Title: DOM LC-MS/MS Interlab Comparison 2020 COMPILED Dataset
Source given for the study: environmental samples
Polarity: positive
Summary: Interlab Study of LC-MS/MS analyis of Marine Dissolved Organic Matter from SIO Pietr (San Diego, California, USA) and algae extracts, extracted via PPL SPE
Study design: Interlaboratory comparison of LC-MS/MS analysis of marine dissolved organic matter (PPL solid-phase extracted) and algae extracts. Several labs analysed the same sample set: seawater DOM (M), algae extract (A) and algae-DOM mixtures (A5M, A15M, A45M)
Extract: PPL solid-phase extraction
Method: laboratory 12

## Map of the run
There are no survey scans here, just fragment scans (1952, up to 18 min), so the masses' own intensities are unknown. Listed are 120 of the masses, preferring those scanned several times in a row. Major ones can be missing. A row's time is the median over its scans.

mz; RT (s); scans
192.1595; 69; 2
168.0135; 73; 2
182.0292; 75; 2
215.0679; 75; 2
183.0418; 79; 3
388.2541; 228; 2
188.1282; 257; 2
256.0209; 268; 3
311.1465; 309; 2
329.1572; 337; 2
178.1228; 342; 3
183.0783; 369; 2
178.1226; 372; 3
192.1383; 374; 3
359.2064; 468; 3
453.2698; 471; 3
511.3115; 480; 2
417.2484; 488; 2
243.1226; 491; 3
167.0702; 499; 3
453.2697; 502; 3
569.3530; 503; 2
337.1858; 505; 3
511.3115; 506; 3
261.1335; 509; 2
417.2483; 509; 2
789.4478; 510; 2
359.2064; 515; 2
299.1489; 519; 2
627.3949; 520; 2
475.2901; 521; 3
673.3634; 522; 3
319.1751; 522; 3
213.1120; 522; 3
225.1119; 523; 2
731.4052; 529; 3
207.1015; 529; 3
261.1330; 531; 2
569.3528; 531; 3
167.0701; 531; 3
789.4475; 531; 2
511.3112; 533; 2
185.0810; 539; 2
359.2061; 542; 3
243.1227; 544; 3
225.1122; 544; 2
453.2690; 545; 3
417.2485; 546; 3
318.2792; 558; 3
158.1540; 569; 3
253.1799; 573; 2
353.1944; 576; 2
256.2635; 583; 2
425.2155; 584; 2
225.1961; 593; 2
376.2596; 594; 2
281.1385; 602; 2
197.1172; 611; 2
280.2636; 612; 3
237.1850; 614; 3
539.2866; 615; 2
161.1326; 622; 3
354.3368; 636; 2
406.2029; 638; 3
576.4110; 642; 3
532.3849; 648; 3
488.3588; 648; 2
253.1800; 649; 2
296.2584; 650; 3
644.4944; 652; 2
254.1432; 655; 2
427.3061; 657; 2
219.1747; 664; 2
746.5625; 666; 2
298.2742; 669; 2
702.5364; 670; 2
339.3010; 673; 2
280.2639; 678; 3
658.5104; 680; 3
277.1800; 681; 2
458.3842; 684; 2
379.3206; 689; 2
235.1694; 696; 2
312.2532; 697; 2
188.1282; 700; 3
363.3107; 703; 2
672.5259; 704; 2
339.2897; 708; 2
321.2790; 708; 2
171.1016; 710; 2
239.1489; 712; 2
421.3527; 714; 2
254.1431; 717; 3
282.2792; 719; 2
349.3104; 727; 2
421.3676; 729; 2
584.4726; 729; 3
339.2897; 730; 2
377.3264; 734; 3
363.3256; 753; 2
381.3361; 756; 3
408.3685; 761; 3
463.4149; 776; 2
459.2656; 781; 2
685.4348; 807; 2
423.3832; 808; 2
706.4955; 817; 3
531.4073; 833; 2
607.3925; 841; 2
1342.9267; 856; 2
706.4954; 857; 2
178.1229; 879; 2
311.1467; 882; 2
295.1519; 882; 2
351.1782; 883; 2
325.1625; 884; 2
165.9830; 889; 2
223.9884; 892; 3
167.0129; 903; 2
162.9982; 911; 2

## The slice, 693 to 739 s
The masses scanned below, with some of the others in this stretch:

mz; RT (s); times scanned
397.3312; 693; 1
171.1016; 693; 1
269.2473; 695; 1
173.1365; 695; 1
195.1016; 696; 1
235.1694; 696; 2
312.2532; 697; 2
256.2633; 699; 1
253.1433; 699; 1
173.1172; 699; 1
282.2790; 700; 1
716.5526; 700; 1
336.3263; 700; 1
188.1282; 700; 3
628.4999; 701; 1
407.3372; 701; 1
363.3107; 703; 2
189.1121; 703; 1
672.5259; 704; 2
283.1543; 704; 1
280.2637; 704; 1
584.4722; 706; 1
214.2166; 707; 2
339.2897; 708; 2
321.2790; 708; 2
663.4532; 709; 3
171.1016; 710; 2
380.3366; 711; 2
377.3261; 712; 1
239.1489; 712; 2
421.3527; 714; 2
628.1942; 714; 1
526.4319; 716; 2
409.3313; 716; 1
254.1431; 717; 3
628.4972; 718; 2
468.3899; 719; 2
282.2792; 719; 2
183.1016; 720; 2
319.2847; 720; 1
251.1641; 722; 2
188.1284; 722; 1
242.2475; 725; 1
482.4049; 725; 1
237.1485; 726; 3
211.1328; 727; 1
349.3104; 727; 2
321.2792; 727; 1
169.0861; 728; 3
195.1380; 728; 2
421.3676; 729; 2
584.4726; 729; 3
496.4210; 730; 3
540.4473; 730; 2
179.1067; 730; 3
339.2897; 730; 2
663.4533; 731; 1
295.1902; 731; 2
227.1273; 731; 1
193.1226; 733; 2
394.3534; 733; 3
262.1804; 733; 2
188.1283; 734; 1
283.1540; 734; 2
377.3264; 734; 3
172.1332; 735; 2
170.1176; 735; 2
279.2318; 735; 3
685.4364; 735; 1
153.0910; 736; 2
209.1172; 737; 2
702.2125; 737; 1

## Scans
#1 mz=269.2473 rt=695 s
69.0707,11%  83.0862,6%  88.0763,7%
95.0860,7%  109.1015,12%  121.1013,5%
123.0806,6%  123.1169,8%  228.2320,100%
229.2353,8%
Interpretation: Tentative composition C17H33O2+. Some main peaks are unassigned, so the spectrum may be mixed.

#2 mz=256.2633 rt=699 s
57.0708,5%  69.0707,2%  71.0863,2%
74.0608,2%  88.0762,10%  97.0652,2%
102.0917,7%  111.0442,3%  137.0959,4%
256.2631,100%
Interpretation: C16H33NO, [M+H]+: Palmitamide or an isomer (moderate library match). CCCCCCCCCCCCCCCC(N)=O In shorthand, FA 16:0 amide. Chain isomers are possible. Belongs to Lipids and lipid-like molecules / Fatty Acyls.
Peaks:
m/z 256.2631 precursor
m/z 102.0917 C5H12NO+
m/z 88.0762 C4H10NO+
m/z 74.0608 C3H8NO+
m/z 71.0863 C5H11+
m/z 69.0707 C5H9+
m/z 57.0708 C4H9+

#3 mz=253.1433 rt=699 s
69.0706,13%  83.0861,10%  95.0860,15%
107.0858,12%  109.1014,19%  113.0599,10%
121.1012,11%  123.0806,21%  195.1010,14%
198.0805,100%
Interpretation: Ion C14H21O4+, likely [M+H]+ of C14H20O4; structure open.
Peaks:
m/z 195.1010 C11H15O3+ (loss of C3H6O)
m/z 113.0599 C6H9O2+
m/z 109.1014 C8H13+
m/z 107.0858 C8H11+
m/z 95.0860 C7H11+
m/z 83.0861 C6H11+
m/z 69.0706 C5H9+

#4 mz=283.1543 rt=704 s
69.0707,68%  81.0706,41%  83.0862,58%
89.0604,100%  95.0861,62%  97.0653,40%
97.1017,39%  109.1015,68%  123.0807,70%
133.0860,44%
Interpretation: Ion C15H23O5+, likely [M+H]+ of C15H22O5; structure open.
Peaks:
m/z 133.0860 C6H13O3+
m/z 109.1015 C8H13+
m/z 97.1017 C7H13+
m/z 97.0653 C6H9O+
m/z 95.0861 C7H11+
m/z 89.0604 C4H9O2+
m/z 83.0862 C6H11+
m/z 81.0706 C6H9+
m/z 69.0707 C5H9+

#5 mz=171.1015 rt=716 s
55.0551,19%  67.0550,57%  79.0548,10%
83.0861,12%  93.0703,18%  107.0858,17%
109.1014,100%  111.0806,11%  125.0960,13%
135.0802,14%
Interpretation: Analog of 6-[(2Z)-pent-2-en-1-yl]oxan-2-one (CCC=CCC1CCCC(=O)O1); mass difference +1.9793, +O -CH2. Ion C9H15O3+, neutral C9H14O3. Treat the relationship as a lead only.
Peaks:
m/z 135.0802 C9H11O+ (loss of 2 H2O)
m/z 111.0806 C7H11O+ (loss of C2H4O2)
m/z 109.1014 C8H13+ (loss of CH2O3)
m/z 107.0858 C8H11+ (loss of CH2O2 + H2O)
m/z 93.0703 C7H9+ (loss of C2H6O3)
m/z 83.0861 C6H11+ (loss of C3H4O3)
m/z 79.0548 C6H7+ (loss of C3H8O3)
m/z 67.0550 C5H7+
m/z 55.0551 C4H7+

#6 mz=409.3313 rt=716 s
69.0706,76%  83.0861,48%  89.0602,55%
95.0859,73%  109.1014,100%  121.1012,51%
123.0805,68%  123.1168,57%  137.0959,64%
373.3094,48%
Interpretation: Composition C25H45O4+; not identified further.
Peaks:
m/z 373.3094 C25H41O2+ (loss of 2 H2O)
m/z 109.1014 C8H13+
m/z 95.0859 C7H11+
m/z 83.0861 C6H11+
m/z 69.0706 C5H9+

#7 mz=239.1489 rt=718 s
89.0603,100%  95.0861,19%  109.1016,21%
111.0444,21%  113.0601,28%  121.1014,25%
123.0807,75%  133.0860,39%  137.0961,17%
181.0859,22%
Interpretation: [M+H]+ of C10H22O6; best candidate, uncertain: pentaethylene glycol, OCCOCCOCCOCCOCCO.
Peaks:
m/z 133.0860 C6H13O3+
m/z 113.0601 C6H9O2+
m/z 111.0444 C6H7O2+
m/z 109.1016 C8H13+
m/z 95.0861 C7H11+
m/z 89.0603 C4H9O2+
Possible structures for C10H22O6 [M+H]+ (probability):
pentaethylene glycol, OCCOCCOCCOCCOCCO (0.57)
none of these (0.43)

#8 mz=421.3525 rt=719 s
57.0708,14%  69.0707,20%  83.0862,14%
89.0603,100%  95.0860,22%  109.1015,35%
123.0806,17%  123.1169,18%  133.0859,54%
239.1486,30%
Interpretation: Ion C23H49O6+, likely [M+H]+ of C23H48O6; structure open. Class: Organooxygen compounds.
Peaks:
m/z 239.1486 C10H23O6+
m/z 109.1015 C8H13+
m/z 95.0860 C7H11+
m/z 83.0862 C6H11+
m/z 69.0707 C5H9+
m/z 57.0708 C4H9+

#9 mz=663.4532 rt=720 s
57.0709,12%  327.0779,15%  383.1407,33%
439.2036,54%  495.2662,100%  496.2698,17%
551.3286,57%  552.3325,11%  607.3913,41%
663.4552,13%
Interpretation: [M+H]+ of Tris(2,4-di-tert-butylphenyl)phosphate (C42H63O4P); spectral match. CC(C)(C)c1ccc(OP(=O)(Oc2ccc(C(C)(C)C)cc2C(C)(C)C)Oc2ccc(C(C)(C)C)cc2C(C)(C)C)c(C(C)(C)C)c1 No standard was run, so an isomer is possible. (Organic acids and derivatives > Organic phosphoric acids and derivatives).
Peaks:
m/z 663.4552 precursor
m/z 607.3913 C38H56O4P+ (loss of C4H8)
m/z 551.3286 C34H48O4P+
m/z 495.2662 C30H40O4P+
m/z 439.2036 C26H32O4P+
m/z 383.1407 C22H24O4P+

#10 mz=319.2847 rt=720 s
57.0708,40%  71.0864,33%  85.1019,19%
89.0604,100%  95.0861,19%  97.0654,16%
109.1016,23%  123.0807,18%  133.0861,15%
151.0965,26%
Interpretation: Tentatively Triethylene Glycol Monododecyl Ether, CCCCCCCCCCCCOCCOCCOCCO or a related isomer (C18H38O4, [M+H]+). Class: Organooxygen compounds.
Peaks:
m/z 151.0965 C6H15O4+
m/z 109.1016 C8H13+
m/z 97.0654 C6H9O+
m/z 95.0861 C7H11+
m/z 85.1019 C6H13+
m/z 71.0864 C5H11+
m/z 57.0708 C4H9+

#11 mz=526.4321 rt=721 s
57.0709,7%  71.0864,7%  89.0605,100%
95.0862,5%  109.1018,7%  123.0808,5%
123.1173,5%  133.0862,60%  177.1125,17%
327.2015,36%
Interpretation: Ion C27H60NO8+, likely [M+NH4]+ of C27H56O8; structure open. Class: Organooxygen compounds.
Peaks:
m/z 327.2015 C14H31O8+
m/z 109.1018 C8H13+
m/z 95.0862 C7H11+
m/z 71.0864 C5H11+
m/z 57.0709 C4H9+
Possible structures for C27H56O8 [M+NH4]+ (probability):
CCCCCCCCCCCCCOCCOCCOCCOCCOCCOCCOCCO (0.19)
CCCCCCCCCCCC(C)OCCOCCOCCOCCOCCOCCOCCO (in silico) (0.10)
none of these (0.71)

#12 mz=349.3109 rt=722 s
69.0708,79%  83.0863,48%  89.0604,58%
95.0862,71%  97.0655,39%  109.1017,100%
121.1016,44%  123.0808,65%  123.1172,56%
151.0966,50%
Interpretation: Composition C23H41O2+; not identified further.
Peaks:
m/z 109.1017 C8H13+
m/z 97.0655 C6H9O+
m/z 95.0862 C7H11+
m/z 83.0863 C6H11+
m/z 69.0708 C5H9+

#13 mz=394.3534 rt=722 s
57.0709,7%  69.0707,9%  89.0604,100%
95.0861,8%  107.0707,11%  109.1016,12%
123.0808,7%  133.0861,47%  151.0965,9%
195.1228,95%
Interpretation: Ion C21H48NO5+, likely [M+NH4]+ of C21H44O5; structure open. Class: Organooxygen compounds.
Peaks:
m/z 195.1228 C8H19O5+
m/z 151.0965 C6H15O4+
m/z 109.1016 C8H13+
m/z 107.0707 C4H11O3+
m/z 95.0861 C7H11+
m/z 69.0707 C5H9+
m/z 57.0709 C4H9+
Possible structures for C21H44O5 [M+NH4]+ (probability):
2-[2-[2-(2-tridecoxyethoxy)ethoxy]ethoxy]ethanol, CCCCCCCCCCCCCOCCOCCOCCOCCO (0.13)
2-[2-[2-(2-tridecan-7-yloxyethoxy)ethoxy]ethoxy]ethanol, CCCCCCC(CCCCCC)OCCOCCOCCOCCO (0.06)
CCCCCCCCCCCC(C)OCCOCCOCCOCCO (in silico) (0.04)
none of these (0.77)

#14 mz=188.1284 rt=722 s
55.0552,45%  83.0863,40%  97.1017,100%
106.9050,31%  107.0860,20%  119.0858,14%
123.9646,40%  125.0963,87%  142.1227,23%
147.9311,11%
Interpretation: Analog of Azelaic acid (O=C(O)CCCCCCCC(=O)O); mass difference -0.9840, +HN -O. Formula C9H17NO3, [M+H]+. The scaffold is a hypothesis.
Peaks:
m/z 142.1227 C8H16NO+ (loss of CH2O2)
m/z 107.0860 C8H11+
m/z 97.1017 C7H13+ (loss of C2H5NO3)
m/z 83.0863 C6H11+
m/z 55.0552 C4H7+

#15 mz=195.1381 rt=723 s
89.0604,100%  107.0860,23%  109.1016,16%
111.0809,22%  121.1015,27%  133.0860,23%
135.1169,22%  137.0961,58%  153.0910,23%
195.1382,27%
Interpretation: Composition C12H19O2+; not identified further.
Peaks:
m/z 195.1382 precursor
m/z 153.0910 C9H13O2+ (loss of C3H6)
m/z 111.0809 C7H11O+ (loss of C5H8O)
m/z 109.1016 C8H13+ (loss of C4H6O2)
m/z 107.0860 C8H11+ (loss of C4H8O2)

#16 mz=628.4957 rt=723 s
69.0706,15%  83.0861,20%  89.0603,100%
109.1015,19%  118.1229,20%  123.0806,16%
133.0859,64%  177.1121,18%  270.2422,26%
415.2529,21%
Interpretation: Tentative composition C32H70NO10+. Class: Organooxygen compounds. This scan alone may not settle the call.
Peaks:
m/z 415.2529 C18H39O10+
m/z 270.2422 C16H32NO2+
m/z 177.1121 C8H17O4+
m/z 133.0859 C6H13O3+
m/z 109.1015 C8H13+
m/z 89.0603 C4H9O2+
m/z 83.0861 C6H11+
m/z 69.0706 C5H9+

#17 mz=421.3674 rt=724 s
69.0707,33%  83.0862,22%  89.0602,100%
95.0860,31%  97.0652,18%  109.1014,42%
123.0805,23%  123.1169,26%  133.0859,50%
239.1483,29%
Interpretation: Ion C27H49O3+, likely [M+H]+ of C27H48O3; structure open.
Peaks:
m/z 109.1014 C8H13+
m/z 97.0652 C6H9O+
m/z 95.0860 C7H11+
m/z 83.0862 C6H11+
m/z 69.0707 C5H9+

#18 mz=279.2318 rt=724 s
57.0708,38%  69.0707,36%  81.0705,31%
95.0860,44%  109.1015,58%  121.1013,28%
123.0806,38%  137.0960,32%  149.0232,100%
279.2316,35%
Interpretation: Composition C18H31O2+; not identified further.
Peaks:
m/z 279.2316 precursor
m/z 109.1015 C8H13+
m/z 95.0860 C7H11+
m/z 81.0705 C6H9+
m/z 69.0707 C5H9+
m/z 57.0708 C4H9+

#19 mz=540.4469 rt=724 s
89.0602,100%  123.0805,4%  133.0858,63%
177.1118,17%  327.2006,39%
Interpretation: Tentatively CCCCCCCCCCCCCCOCCOCCOCCOCCOCCOCCOCCO or a related isomer (C28H58O8, [M+NH4]+). Class: Organooxygen compounds. This scan alone may not settle the call.
Peaks:
m/z 327.2006 C14H31O8+

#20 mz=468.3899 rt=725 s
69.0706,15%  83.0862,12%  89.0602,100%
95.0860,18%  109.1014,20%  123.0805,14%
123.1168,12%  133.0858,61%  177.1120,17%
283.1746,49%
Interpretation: Ion C24H54NO7+, likely [M+NH4]+ of C24H50O7; structure open. This scan alone may not settle the call.
Peaks:
m/z 283.1746 C12H27O7+
m/z 109.1014 C8H13+
m/z 95.0860 C7H11+
m/z 83.0862 C6H11+
m/z 69.0706 C5H9+
Possible structures for C24H50O7 [M+NH4]+ (probability):
Hexaethylene glycol monododecyl ether, CCCCCCCCCCCCOCCOCCOCCOCCOCCOCCO (0.33)
none of these (0.67)

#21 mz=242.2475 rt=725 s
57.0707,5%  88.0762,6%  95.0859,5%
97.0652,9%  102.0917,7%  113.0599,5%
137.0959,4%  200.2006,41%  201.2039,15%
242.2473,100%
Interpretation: Losses from the precursor: C3H6 to 200.2006. Small ions: 88.0762 C4H10NO+, 57.0707 C4H9+.

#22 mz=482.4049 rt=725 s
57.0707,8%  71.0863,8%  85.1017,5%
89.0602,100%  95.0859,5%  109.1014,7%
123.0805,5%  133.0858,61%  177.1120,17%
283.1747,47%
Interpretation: Ion C25H56NO7+, likely [M+NH4]+ of C25H52O7; structure open.
Peaks:
m/z 283.1747 C12H27O7+
m/z 109.1014 C8H13+
m/z 95.0859 C7H11+
m/z 85.1017 C6H13+
m/z 71.0863 C5H11+
m/z 57.0707 C4H9+
Possible structures for C25H52O7 [M+NH4]+ (probability):
CCCCCCCCCCCCCOCCOCCOCCOCCOCCOCCO (0.13)
CCCCCCCCCCCC(C)OCCOCCOCCOCCOCCOCCO (in silico) (0.07)
none of these (0.80)

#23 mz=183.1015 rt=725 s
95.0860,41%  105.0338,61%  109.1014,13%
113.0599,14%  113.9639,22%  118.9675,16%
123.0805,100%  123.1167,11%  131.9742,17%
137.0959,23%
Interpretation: Ion C10H15O3+, likely [M+H]+ of C10H14O3; structure open.
Peaks:
m/z 113.0599 C6H9O2+ (loss of C4H6O)
m/z 109.1014 C8H13+ (loss of C2H2O3)
m/z 105.0338 C7H5O+
m/z 95.0860 C7H11+ (loss of C3H4O3)

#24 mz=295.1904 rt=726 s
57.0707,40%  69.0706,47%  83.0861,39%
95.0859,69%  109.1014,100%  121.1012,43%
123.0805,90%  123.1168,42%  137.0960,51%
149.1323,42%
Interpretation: Composition C17H27O4+; not identified further.
Peaks:
m/z 149.1323 C11H17+
m/z 109.1014 C8H13+
m/z 95.0859 C7H11+
m/z 83.0861 C6H11+
m/z 69.0706 C5H9+
m/z 57.0707 C4H9+

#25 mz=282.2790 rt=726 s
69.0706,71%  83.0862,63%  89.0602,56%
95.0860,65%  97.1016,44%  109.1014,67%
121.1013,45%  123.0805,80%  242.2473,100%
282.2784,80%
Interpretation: Composition C18H36NO+; not identified further.
Peaks:
m/z 282.2784 precursor
m/z 242.2473 C15H32NO+ (loss of C3H4)
m/z 109.1014 C8H13+
m/z 97.1016 C7H13+
m/z 95.0860 C7H11+
m/z 83.0862 C6H11+
m/z 69.0706 C5H9+

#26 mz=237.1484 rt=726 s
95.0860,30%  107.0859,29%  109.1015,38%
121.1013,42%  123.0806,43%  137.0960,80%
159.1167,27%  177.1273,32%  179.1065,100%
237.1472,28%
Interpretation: Ion C14H21O3+, likely [M+H]+ of C14H20O3; structure open.
Peaks:
m/z 237.1472 precursor
m/z 179.1065 C11H15O2+ (loss of C3H6O)
m/z 177.1273 C12H17O+ (loss of C2H4O2)
m/z 159.1167 C12H15+ (loss of C2H6O3)
m/z 109.1015 C8H13+
m/z 107.0859 C8H11+
m/z 95.0860 C7H11+
Possible structures for C14H20O3 [M+H]+ (probability):
CC(=O)C=C(C)C12OOC(C=C1C)CC2(C)C (0.16)
none of these (0.84)

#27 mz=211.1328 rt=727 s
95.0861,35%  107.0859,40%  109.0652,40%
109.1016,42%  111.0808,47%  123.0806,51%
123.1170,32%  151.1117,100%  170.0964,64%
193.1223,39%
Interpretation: Ion C12H19O3+, likely [M+H]+ of C12H18O3; structure open.
Peaks:
m/z 193.1223 C12H17O2+ (loss of H2O)
m/z 151.1117 C10H15O+ (loss of C2H4O2)
m/z 111.0808 C7H11O+
m/z 109.1016 C8H13+
m/z 109.0652 C7H9O+
m/z 107.0859 C8H11+
m/z 95.0861 C7H11+

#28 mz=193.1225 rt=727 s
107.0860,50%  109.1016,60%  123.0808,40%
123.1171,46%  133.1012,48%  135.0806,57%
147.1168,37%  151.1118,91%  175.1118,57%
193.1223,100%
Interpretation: Composition C12H17O2+; not identified further.
Peaks:
m/z 193.1223 precursor
m/z 175.1118 C12H15O+ (loss of H2O)
m/z 151.1118 C10H15O+ (loss of C2H2O)
m/z 147.1168 C11H15+ (loss of CH2O2)
m/z 135.0806 C9H11O+ (loss of C3H6O)
m/z 133.1012 C10H13+ (loss of C2H4O2)
m/z 109.1016 C8H13+ (loss of C4H4O2)
m/z 107.0860 C8H11+ (loss of C4H6O2)

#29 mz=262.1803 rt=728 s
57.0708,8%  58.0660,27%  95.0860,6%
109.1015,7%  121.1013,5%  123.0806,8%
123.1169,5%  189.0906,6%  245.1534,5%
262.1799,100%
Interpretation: Tentative composition C16H24NO2+.
Peaks:
m/z 262.1799 precursor
m/z 245.1534 C16H21O2+ (loss of NH3)
m/z 189.0906 C12H13O2+ (loss of C4H11N)
m/z 109.1015 C8H13+
m/z 95.0860 C7H11+
m/z 58.0660 C3H8N+
m/z 57.0708 C4H9+

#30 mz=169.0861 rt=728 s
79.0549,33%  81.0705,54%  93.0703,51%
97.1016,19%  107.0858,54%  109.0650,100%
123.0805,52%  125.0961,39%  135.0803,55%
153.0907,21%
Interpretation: Composition C9H13O3+; not identified further.
Peaks:
m/z 109.0650 C7H9O+ (loss of C2H4O2)
m/z 107.0858 C8H11+ (loss of CH2O3)
m/z 97.1016 C7H13+ (loss of C2O3)
m/z 93.0703 C7H9+ (loss of C2H4O3)
m/z 81.0705 C6H9+ (loss of C3H4O3)
m/z 79.0549 C6H7+ (loss of C3H6O3)

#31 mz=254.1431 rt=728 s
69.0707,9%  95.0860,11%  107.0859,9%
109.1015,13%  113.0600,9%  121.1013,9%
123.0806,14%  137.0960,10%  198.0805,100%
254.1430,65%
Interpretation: Best structure, with high confidence: Irgarol, CSc1nc(NC2CC2)nc(NC(C)(C)C)n1 (C11H19N5S, [M+H]+). Class: Triazines.
Peaks:
m/z 254.1430 precursor
m/z 198.0805 C7H12N5S+ (piece *Nc1nc(NC2CC2)nc(SC)n1)
m/z 109.1015 C8H13+
m/z 107.0859 C8H11+
m/z 95.0860 C7H11+
m/z 69.0707 C5H9+
Possible structures for C11H19N5S [M+H]+ (probability):
Irgarol, CSc1nc(NC2CC2)nc(NC(C)(C)C)n1 (0.99)
none of these (0.01)

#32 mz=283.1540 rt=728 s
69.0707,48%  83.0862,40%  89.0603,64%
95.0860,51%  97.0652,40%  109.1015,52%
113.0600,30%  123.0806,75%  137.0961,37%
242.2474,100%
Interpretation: Ion C15H23O5+, likely [M+H]+ of C15H22O5; structure open.
Peaks:
m/z 113.0600 C6H9O2+
m/z 109.1015 C8H13+
m/z 97.0652 C6H9O+
m/z 95.0860 C7H11+
m/z 89.0603 C4H9O2+
m/z 83.0862 C6H11+
m/z 69.0707 C5H9+

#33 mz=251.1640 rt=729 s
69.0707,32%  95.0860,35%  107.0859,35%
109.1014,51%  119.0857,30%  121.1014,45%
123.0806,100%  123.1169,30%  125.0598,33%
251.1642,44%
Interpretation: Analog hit: Nootkatone | C=C(C)C1CCC2=CC(=O)CC(C)C2(C)C1 | [M+H]+ | delta +31.9898 | +O2. Ion C15H23O3+, neutral C15H22O3. Treat the relationship as a lead only.
Peaks:
m/z 251.1642 precursor
m/z 125.0598 C7H9O2+
m/z 119.0857 C9H11+
m/z 109.1014 C8H13+
m/z 107.0859 C8H11+
m/z 95.0860 C7H11+
m/z 69.0707 C5H9+

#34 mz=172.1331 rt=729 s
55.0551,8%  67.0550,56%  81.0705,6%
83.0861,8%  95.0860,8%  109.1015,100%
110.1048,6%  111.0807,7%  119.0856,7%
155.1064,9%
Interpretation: Composition C9H18NO2+; not identified further.
Peaks:
m/z 155.1064 C9H15O2+ (loss of NH3)
m/z 119.0856 C9H11+ (loss of 2 H2O + NH3)
m/z 111.0807 C7H11O+ (loss of C2H7NO)
m/z 109.1015 C8H13+ (loss of CH5NO2)
m/z 95.0860 C7H11+ (loss of C2H7NO2)
m/z 83.0861 C6H11+ (loss of C3H7NO2)
m/z 81.0705 C6H9+ (loss of C3H9NO2)
m/z 67.0550 C5H7+
m/z 55.0551 C4H7+

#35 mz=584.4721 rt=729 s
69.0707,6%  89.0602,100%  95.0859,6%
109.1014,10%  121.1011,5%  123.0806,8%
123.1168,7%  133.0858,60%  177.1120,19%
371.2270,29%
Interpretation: Tentatively CCCCCCCCCCCCCCOCCOCCOCCOCCOCCOCCOCCOCCO or a related isomer (C30H62O9, [M+NH4]+). Class: Organooxygen compounds.
Peaks:
m/z 371.2270 C16H35O9+
m/z 177.1120 C8H17O4+
m/z 133.0858 C6H13O3+
m/z 109.1014 C8H13+
m/z 95.0859 C7H11+
m/z 89.0602 C4H9O2+
m/z 69.0707 C5H9+

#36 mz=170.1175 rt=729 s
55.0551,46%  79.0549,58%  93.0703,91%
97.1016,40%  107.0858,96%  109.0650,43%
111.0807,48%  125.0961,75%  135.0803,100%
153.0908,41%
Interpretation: Composition C9H16NO2+; not identified further.
Peaks:
m/z 153.0908 C9H13O2+ (loss of NH3)
m/z 135.0803 C9H11O+ (loss of H2O + NH3)
m/z 111.0807 C7H11O+ (loss of C2H5NO)
m/z 109.0650 C7H9O+ (loss of C2H7NO)
m/z 107.0858 C8H11+ (loss of CH5NO2)
m/z 97.1016 C7H13+ (loss of C2H3NO2)
m/z 93.0703 C7H9+ (loss of C2H7NO2)
m/z 79.0549 C6H7+ (loss of C3H9NO2)
m/z 55.0551 C4H7+

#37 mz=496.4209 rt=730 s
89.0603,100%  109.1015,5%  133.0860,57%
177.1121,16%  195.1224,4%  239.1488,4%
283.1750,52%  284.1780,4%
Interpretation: Tentative composition C26H58NO7+.
Peaks:
m/z 283.1750 C12H27O7+
m/z 239.1488 C10H23O6+
m/z 195.1224 C8H19O5+
m/z 109.1015 C8H13+
Possible structures for C26H54O7 [M+NH4]+ (probability):
3,6,9,12,15,18-Hexaoxadotriacontan-1-ol, CCCCCCCCCCCCCCOCCOCCOCCOCCOCCOCCO (0.41)
none of these (0.59)

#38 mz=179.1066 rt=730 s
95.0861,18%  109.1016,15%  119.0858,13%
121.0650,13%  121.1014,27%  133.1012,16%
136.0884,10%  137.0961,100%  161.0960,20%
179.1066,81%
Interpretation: Composition C11H15O2+; not identified further. Class: Organooxygen compounds.
Peaks:
m/z 179.1066 precursor
m/z 161.0960 C11H13O+ (loss of H2O)
m/z 133.1012 C10H13+ (loss of CH2O2)
m/z 121.0650 C8H9O+ (loss of C3H6O)
m/z 119.0858 C9H11+ (loss of C2H4O2)
m/z 109.1016 C8H13+ (loss of C3H2O2)
m/z 95.0861 C7H11+ (loss of C4H4O2)

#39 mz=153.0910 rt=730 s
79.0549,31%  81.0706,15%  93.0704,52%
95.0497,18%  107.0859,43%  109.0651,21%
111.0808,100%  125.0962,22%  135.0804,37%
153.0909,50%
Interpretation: Composition C9H13O2+; not identified further.
Peaks:
m/z 153.0909 precursor
m/z 135.0804 C9H11O+ (loss of H2O)
m/z 111.0808 C7H11O+ (loss of C2H2O)
m/z 109.0651 C7H9O+ (loss of C2H4O)
m/z 107.0859 C8H11+ (loss of CH2O2)
m/z 95.0497 C6H7O+ (loss of C3H6O)
m/z 93.0704 C7H9+ (loss of C2H4O2)
m/z 81.0706 C6H9+ (loss of C3H4O2)
m/z 79.0549 C6H7+ (loss of C3H6O2)

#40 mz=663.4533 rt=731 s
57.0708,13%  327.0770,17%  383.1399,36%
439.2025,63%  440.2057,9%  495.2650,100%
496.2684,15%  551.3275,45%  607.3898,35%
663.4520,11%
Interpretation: Putatively Tris(2,4-di-tert-butylphenyl)phosphate (C42H63O4P, [M+H]+): CC(C)(C)c1ccc(OP(=O)(Oc2ccc(C(C)(C)C)cc2C(C)(C)C)Oc2ccc(C(C)(C)C)cc2C(C)(C)C)c(C(C)(C)C)c1. Class: Organic phosphoric acids and derivatives.
Peaks:
m/z 663.4520 precursor
m/z 607.3898 C38H56O4P+ (loss of C4H8)
m/z 551.3275 C34H48O4P+
m/z 495.2650 C30H40O4P+
m/z 439.2025 C26H32O4P+
m/z 383.1399 C22H24O4P+
m/z 327.0770 C18H16O4P+

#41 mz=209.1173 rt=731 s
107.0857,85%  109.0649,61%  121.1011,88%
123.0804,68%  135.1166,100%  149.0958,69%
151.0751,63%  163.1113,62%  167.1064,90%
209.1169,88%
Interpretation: Composition C12H17O3+; not identified further.
Peaks:
m/z 209.1169 precursor
m/z 167.1064 C10H15O2+ (loss of C2H2O)
m/z 163.1113 C11H15O+ (loss of CH2O2)
m/z 151.0751 C9H11O2+ (loss of C3H6O)
m/z 149.0958 C10H13O+ (loss of C2H4O2)
m/z 109.0649 C7H9O+
m/z 107.0857 C8H11+

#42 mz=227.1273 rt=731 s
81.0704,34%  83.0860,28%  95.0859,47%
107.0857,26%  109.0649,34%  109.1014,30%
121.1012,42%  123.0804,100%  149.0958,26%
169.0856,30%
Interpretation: Ion C12H19O4+, likely [M+H]+ of C12H18O4; structure open.
Peaks:
m/z 169.0856 C9H13O3+ (loss of C3H6O)
m/z 149.0958 C10H13O+ (loss of C2H6O3)
m/z 109.1014 C8H13+
m/z 109.0649 C7H9O+
m/z 107.0857 C8H11+
m/z 95.0859 C7H11+
m/z 83.0860 C6H11+
m/z 81.0704 C6H9+

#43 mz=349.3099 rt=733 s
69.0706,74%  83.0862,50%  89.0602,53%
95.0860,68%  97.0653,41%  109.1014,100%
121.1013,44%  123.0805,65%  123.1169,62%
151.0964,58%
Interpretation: Composition C23H41O2+; not identified further.
Peaks:
m/z 109.1014 C8H13+
m/z 97.0653 C6H9O+
m/z 95.0860 C7H11+
m/z 83.0862 C6H11+
m/z 69.0706 C5H9+

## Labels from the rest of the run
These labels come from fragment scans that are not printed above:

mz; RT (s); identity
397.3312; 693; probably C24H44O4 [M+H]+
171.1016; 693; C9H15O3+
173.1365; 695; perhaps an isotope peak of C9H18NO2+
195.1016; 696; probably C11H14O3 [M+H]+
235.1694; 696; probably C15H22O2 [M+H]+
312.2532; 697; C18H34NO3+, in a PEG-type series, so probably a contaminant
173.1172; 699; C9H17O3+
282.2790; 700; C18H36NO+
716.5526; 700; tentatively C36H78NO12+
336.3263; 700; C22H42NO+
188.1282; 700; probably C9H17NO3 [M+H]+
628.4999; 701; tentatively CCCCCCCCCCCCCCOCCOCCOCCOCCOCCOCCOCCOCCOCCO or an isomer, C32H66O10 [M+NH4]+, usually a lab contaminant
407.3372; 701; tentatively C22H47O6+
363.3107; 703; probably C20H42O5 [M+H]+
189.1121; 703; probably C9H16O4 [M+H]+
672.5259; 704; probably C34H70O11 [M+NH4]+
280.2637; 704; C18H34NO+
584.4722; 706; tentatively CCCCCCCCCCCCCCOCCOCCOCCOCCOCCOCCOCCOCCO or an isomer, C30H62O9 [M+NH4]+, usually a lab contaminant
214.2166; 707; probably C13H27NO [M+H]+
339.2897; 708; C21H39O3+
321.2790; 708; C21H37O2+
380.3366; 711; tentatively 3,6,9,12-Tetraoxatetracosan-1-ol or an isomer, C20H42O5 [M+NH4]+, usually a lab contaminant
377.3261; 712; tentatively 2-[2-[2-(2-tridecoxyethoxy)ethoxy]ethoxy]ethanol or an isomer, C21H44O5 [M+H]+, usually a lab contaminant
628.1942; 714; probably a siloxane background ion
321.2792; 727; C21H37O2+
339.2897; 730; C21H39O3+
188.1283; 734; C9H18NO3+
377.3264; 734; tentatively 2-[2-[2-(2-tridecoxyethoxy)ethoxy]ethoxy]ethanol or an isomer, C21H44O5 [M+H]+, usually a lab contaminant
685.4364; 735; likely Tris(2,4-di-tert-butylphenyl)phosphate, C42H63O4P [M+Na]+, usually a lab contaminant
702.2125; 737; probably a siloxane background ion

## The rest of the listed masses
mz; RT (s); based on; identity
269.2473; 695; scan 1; tentatively C17H33O2+ (the spectrum may be mixed)
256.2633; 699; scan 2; tentatively Palmitamide or an isomer, C16H33NO [M+H]+, usually a lab contaminant
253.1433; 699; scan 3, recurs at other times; probably C14H20O4 [M+H]+ (perhaps background, or a peak's tail)
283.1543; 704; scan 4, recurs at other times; probably C15H22O5 [M+H]+ (perhaps background, or a peak's tail)
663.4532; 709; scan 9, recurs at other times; putatively Tris(2,4-di-tert-butylphenyl)phosphate, C42H63O4P [M+H]+, usually a lab contaminant (perhaps background, or a peak's tail)
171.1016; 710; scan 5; C9H15O3+
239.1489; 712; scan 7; tentatively pentaethylene glycol, C10H22O6 [M+H]+, usually a lab contaminant
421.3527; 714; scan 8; probably C23H48O6 [M+H]+
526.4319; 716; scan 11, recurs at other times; probably C27H56O8 [M+NH4]+ (perhaps background, or a peak's tail)
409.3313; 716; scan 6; C25H45O4+
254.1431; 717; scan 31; Irgarol, C11H19N5S [M+H]+
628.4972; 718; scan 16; tentatively C32H70NO10+
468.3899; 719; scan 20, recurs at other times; probably C24H50O7 [M+NH4]+ (perhaps background, or a peak's tail)
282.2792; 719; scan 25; C18H36NO+
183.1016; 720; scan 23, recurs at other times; probably C10H14O3 [M+H]+ (perhaps background, or a peak's tail)
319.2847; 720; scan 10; tentatively Triethylene Glycol Monododecyl Ether or an isomer, C18H38O4 [M+H]+, usually a lab contaminant
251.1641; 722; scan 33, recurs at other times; probably C15H22O3 [M+H]+ (perhaps background, or a peak's tail)
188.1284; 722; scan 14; probably C9H17NO3 [M+H]+
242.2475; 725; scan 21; unlabelled
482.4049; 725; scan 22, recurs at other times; probably C25H52O7 [M+NH4]+ (perhaps background, or a peak's tail)
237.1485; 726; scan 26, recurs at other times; probably C14H20O3 [M+H]+ (perhaps background, or a peak's tail)
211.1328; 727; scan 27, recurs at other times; probably C12H18O3 [M+H]+ (perhaps background, or a peak's tail)
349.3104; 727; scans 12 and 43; C23H41O2+
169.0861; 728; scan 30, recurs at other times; C9H13O3+ (perhaps background, or a peak's tail)
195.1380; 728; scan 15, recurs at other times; C12H19O2+ (perhaps background, or a peak's tail)
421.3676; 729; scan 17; probably C27H48O3 [M+H]+
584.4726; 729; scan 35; tentatively CCCCCCCCCCCCCCOCCOCCOCCOCCOCCOCCOCCOCCO or an isomer, C30H62O9 [M+NH4]+, usually a lab contaminant
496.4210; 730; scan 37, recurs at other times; tentatively C26H58NO7+ (perhaps background, or a peak's tail)
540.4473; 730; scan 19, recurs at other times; tentatively CCCCCCCCCCCCCCOCCOCCOCCOCCOCCOCCOCCO or an isomer, C28H58O8 [M+NH4]+, usually a lab contaminant (perhaps background, or a peak's tail)
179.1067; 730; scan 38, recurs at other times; C11H15O2+ (perhaps background, or a peak's tail)
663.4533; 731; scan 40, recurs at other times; putatively Tris(2,4-di-tert-butylphenyl)phosphate, C42H63O4P [M+H]+, usually a lab contaminant (perhaps background, or a peak's tail)
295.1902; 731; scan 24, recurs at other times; C17H27O4+ (perhaps background, or a peak's tail)
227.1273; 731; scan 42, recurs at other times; probably C12H18O4 [M+H]+ (perhaps background, or a peak's tail)
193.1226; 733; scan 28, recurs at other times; C12H17O2+ (perhaps background, or a peak's tail)
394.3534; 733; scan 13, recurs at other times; probably C21H44O5 [M+NH4]+ (perhaps background, or a peak's tail)
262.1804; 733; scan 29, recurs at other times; tentatively C16H24NO2+ (perhaps background, or a peak's tail)
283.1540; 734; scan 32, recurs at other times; probably C15H22O5 [M+H]+ (perhaps background, or a peak's tail)
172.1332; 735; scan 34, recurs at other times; C9H18NO2+ (perhaps background, or a peak's tail)
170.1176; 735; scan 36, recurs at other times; C9H16NO2+ (perhaps background, or a peak's tail)
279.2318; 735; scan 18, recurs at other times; C18H31O2+ (perhaps background, or a peak's tail)
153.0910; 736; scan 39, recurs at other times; C9H13O2+ (perhaps background, or a peak's tail)
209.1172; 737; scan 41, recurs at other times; C12H17O3+ (perhaps background, or a peak's tail)